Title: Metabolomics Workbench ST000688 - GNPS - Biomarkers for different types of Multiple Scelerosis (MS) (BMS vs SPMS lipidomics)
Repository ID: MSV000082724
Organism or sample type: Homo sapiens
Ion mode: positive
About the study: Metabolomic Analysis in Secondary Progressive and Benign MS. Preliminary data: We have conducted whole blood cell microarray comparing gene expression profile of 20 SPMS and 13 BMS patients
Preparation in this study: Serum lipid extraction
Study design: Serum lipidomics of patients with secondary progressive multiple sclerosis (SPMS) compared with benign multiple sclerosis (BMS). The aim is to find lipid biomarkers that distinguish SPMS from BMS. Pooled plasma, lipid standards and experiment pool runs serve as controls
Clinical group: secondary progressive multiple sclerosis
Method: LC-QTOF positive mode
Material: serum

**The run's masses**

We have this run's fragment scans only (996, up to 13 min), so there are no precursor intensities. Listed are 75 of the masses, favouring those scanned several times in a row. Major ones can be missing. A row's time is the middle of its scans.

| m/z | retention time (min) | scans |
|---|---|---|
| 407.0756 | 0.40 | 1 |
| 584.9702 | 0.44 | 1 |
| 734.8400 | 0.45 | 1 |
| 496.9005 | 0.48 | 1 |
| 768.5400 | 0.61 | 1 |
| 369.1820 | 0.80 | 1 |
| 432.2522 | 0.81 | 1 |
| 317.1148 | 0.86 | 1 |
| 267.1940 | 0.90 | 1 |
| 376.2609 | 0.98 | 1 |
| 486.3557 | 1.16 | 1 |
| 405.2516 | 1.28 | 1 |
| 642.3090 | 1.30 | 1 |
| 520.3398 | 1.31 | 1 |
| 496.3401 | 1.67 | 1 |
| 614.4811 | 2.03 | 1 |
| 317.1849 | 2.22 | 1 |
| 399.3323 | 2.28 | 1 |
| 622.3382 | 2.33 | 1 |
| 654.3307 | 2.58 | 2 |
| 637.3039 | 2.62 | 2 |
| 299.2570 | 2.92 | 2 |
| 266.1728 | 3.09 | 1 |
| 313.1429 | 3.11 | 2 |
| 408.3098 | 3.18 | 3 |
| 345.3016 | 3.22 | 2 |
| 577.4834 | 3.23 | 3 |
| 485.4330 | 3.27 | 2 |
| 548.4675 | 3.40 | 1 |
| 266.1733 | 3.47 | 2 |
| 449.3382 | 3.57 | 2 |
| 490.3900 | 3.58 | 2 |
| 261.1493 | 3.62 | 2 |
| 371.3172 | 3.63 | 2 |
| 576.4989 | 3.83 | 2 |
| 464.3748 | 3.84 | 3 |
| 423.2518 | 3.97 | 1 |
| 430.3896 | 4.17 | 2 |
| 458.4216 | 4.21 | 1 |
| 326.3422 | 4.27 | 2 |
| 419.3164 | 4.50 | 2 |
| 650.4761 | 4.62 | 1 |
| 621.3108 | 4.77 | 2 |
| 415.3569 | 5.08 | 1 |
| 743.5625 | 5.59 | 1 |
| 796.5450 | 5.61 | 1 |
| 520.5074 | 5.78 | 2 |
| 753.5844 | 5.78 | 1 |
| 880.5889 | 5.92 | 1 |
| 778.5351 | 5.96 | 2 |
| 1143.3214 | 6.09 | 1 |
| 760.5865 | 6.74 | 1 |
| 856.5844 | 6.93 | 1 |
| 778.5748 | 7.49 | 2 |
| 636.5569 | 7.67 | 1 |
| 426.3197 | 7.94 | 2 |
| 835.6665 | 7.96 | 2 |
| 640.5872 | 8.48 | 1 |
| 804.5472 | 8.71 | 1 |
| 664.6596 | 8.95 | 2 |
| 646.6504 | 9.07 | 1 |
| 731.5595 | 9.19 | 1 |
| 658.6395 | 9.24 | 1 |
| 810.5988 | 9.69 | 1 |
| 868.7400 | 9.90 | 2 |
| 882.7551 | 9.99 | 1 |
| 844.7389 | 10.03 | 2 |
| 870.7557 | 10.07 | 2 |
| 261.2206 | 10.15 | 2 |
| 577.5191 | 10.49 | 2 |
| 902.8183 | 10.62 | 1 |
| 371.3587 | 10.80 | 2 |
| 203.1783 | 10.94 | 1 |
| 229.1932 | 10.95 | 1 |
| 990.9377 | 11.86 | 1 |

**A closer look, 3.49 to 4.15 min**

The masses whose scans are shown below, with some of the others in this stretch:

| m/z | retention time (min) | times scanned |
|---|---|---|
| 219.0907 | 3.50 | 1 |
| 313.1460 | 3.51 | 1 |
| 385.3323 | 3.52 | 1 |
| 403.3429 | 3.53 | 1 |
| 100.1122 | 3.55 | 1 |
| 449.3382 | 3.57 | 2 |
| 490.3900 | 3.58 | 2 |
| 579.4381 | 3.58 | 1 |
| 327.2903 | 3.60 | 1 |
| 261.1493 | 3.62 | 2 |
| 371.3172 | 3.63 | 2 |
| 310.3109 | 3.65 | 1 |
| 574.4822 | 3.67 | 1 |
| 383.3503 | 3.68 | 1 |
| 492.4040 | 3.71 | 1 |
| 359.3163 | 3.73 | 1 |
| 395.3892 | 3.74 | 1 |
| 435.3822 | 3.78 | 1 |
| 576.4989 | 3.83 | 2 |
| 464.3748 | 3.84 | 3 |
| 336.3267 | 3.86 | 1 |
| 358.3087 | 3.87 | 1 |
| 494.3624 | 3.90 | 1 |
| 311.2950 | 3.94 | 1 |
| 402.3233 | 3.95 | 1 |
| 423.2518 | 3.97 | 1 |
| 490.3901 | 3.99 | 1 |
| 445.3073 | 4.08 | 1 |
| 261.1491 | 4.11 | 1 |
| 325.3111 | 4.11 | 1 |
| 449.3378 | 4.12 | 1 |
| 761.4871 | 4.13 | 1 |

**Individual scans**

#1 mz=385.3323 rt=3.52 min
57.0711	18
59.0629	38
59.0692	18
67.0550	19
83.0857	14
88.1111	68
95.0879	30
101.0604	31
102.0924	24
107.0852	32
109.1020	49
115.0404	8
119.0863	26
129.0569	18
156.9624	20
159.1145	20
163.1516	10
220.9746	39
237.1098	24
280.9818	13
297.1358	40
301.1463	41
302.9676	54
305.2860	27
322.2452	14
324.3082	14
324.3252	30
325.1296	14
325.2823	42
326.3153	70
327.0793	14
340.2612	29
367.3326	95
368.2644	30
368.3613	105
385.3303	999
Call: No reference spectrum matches. No formula scored well. Small ions: 119.0863 C9H11+, 109.1020 C8H13+, 107.0852 C8H11+, 101.0604 C5H9O2+, 88.1111 C5H14N+, 83.0857 C6H11+, 67.0550 C5H7+.

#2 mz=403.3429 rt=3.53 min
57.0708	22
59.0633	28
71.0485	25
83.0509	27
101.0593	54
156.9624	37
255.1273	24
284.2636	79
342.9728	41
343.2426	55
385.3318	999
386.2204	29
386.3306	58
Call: Ion C23H47O5+, likely [M+H]+ of C23H46O5; structure open. Likely class: Fatty Acyls. A better scan would help confirm this.
Structure candidates for C23H46O5 [M+H]+, most likely first: [3-hydroxy-2,2-bis(hydroxymethyl)propyl] octadecanoate, CCCCCCCCCCCCCCCCCC(=O)OCC(CO)(CO)CO 0.18; CC(CCC(C(=O)OCC(CO)(CO)CO)C(C)CC(C)(C)C)CC(C)(C)C 0.05; none of these 0.77
Peak formulas, by exact mass: 101.0593: C5H9O2+; 385.3318: C23H45O4+ (H2O lost)

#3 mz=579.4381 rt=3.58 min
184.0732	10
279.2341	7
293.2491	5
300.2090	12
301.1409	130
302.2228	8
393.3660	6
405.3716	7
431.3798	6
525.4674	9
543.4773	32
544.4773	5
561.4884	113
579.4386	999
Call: Composition C36H60NaO4+; not identified further. Another ion of the same compound would help confirm this.

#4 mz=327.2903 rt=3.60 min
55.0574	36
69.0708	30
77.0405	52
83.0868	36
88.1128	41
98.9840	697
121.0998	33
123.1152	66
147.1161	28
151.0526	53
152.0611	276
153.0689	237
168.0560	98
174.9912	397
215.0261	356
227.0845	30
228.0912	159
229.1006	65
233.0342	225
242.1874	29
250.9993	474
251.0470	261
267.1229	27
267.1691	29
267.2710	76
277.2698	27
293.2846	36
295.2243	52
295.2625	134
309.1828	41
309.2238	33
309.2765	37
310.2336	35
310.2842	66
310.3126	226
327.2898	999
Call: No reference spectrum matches. No formula scored well. Neutral losses: CH4O to 295.2625. Small ions: 88.1128 C5H14N+.

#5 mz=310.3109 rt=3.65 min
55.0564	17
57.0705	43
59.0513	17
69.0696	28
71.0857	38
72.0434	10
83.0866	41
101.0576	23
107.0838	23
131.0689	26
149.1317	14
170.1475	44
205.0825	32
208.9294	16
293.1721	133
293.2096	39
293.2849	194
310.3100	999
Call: Tentative composition C20H40NO+.

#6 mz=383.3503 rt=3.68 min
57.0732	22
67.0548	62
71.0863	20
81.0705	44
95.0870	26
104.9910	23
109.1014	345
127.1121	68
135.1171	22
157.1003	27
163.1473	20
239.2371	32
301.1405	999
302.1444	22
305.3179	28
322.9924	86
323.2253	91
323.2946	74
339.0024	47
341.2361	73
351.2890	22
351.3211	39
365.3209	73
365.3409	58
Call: Tentative composition C24H47O3+.

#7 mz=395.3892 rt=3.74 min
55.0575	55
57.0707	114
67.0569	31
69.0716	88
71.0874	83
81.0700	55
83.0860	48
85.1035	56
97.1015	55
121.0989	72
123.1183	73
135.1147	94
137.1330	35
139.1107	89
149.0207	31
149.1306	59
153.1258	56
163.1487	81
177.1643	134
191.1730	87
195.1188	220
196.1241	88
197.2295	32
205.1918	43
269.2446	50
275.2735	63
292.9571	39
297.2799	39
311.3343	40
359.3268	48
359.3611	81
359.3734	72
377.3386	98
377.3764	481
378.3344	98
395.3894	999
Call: Tentative composition C26H51O2+.

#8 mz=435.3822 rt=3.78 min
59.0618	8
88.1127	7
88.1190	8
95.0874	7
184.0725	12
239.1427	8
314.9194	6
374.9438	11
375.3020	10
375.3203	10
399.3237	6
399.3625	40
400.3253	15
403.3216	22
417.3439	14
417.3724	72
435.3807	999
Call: Tentative composition C28H51O3+. A better scan would help confirm this.

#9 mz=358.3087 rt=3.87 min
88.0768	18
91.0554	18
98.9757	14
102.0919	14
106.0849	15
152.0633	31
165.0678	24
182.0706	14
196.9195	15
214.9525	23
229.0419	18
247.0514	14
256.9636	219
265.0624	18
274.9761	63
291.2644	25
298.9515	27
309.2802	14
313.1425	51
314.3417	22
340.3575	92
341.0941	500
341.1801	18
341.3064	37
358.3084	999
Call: Composition C22H41NNaO+; not identified further. Another ion of the same compound would help confirm this.

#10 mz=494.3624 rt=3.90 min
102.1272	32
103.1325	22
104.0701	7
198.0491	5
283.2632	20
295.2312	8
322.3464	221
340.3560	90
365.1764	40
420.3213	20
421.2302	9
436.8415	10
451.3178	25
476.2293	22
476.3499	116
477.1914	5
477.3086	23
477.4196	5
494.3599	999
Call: Likely the lipid LPE O-20:1 (C25H52NO6P, [M+H]+).
Peak formulas, by exact mass: 102.1272: C6H16N+; 283.2632: C18H35O2+; 322.3464: C22H44N+; 340.3560: C22H46NO+; 420.3213: C22H47NO4P+ (C3H6O2 lost); 451.3178: C23H48O6P+ (C2H5N lost); 476.3499: C25H51NO5P+ (H2O lost); 494.3599: precursor

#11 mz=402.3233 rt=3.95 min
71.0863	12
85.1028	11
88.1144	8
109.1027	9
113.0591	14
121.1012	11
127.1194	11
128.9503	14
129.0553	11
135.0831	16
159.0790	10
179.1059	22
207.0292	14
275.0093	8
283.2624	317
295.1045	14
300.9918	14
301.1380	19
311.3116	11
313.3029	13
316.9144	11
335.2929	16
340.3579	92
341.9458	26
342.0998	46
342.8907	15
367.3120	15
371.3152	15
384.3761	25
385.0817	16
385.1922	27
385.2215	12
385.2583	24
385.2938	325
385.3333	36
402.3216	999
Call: Tentative composition C22H44NO5+.
Peak formulas, by exact mass: 113.0591: C6H9O2+; 179.1059: C11H15O2+; 283.2624: C18H35O2+; 385.2938: C22H41O5+ (NH3 lost); 402.3216: precursor

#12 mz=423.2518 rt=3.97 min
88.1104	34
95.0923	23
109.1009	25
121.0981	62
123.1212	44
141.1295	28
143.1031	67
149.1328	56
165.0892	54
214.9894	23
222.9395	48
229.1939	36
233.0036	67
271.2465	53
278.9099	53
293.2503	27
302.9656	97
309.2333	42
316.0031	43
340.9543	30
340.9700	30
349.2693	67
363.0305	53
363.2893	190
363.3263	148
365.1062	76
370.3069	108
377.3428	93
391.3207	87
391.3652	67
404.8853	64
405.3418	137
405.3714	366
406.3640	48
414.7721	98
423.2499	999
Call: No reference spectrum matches. No formula scored well. Small ions: 149.1328 C11H17+, 109.1009 C8H13+.

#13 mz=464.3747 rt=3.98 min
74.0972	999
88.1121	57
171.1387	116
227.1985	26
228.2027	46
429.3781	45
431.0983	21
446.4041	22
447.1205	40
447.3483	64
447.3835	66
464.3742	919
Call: Tentative composition C28H50NO4+. A better scan would help confirm this.
Peak formulas, by exact mass: 74.0972: C4H12N+; 88.1121: C5H14N+; 171.1387: C10H19O2+; 447.3483: C28H47O4+ (NH3 lost); 464.3742: precursor

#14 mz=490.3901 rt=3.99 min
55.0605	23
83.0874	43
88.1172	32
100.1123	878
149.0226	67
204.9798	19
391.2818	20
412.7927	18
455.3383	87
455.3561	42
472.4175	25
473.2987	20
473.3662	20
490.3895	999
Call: Ion C30H52NO4+, likely [M+H]+ of C30H51NO4; structure open. Likely class: Steroids and steroid derivatives. A better scan would help confirm this.
Peak formulas, by exact mass: 100.1123: C6H14N+; 149.0226: C8H5O3+; 490.3895: precursor

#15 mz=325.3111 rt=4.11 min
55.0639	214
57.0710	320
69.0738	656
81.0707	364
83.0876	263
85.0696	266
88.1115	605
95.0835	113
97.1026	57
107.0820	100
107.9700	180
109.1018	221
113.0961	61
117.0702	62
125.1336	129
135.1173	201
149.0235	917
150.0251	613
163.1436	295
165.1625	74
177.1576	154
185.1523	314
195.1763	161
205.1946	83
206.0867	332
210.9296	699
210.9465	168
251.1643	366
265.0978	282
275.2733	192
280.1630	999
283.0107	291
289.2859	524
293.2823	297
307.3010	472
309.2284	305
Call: Composition C21H41O2+; not identified further. A better scan would help confirm this.

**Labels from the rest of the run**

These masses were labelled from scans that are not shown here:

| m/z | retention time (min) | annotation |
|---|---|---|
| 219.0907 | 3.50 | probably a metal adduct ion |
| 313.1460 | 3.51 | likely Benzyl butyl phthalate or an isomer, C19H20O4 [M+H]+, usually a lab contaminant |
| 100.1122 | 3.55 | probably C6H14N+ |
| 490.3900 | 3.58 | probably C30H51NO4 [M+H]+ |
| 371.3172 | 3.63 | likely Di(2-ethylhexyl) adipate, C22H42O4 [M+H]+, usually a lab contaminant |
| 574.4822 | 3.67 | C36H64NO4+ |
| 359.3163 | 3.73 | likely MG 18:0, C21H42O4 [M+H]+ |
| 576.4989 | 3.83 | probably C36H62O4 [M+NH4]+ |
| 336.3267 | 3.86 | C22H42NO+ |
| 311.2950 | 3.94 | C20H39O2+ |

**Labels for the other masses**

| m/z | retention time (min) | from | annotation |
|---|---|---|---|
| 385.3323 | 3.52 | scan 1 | not assigned |
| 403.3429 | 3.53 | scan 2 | probably C23H46O5 [M+H]+ |
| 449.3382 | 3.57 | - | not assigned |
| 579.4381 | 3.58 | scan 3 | probably C36H60NaO4+ |
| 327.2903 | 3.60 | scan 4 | not assigned |
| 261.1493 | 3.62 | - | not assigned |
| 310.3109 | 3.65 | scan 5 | tentatively C20H40NO+ |
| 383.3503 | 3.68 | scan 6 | tentatively C24H47O3+ |
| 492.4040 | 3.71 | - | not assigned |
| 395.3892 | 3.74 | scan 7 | tentatively C26H51O2+ |
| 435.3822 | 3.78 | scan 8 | tentatively C28H51O3+ |
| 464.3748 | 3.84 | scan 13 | tentatively C28H50NO4+ |
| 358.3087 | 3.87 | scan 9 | probably C22H41NNaO+ |
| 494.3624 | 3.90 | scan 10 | likely LPE O-20:1, C25H52NO6P [M+H]+ |
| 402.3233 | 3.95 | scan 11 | tentatively C22H44NO5+ |
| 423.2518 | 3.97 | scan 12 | not assigned |
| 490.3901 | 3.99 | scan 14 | probably C30H51NO4 [M+H]+ |
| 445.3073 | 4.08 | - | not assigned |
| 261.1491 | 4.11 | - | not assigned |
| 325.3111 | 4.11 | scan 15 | probably C21H41O2+ |
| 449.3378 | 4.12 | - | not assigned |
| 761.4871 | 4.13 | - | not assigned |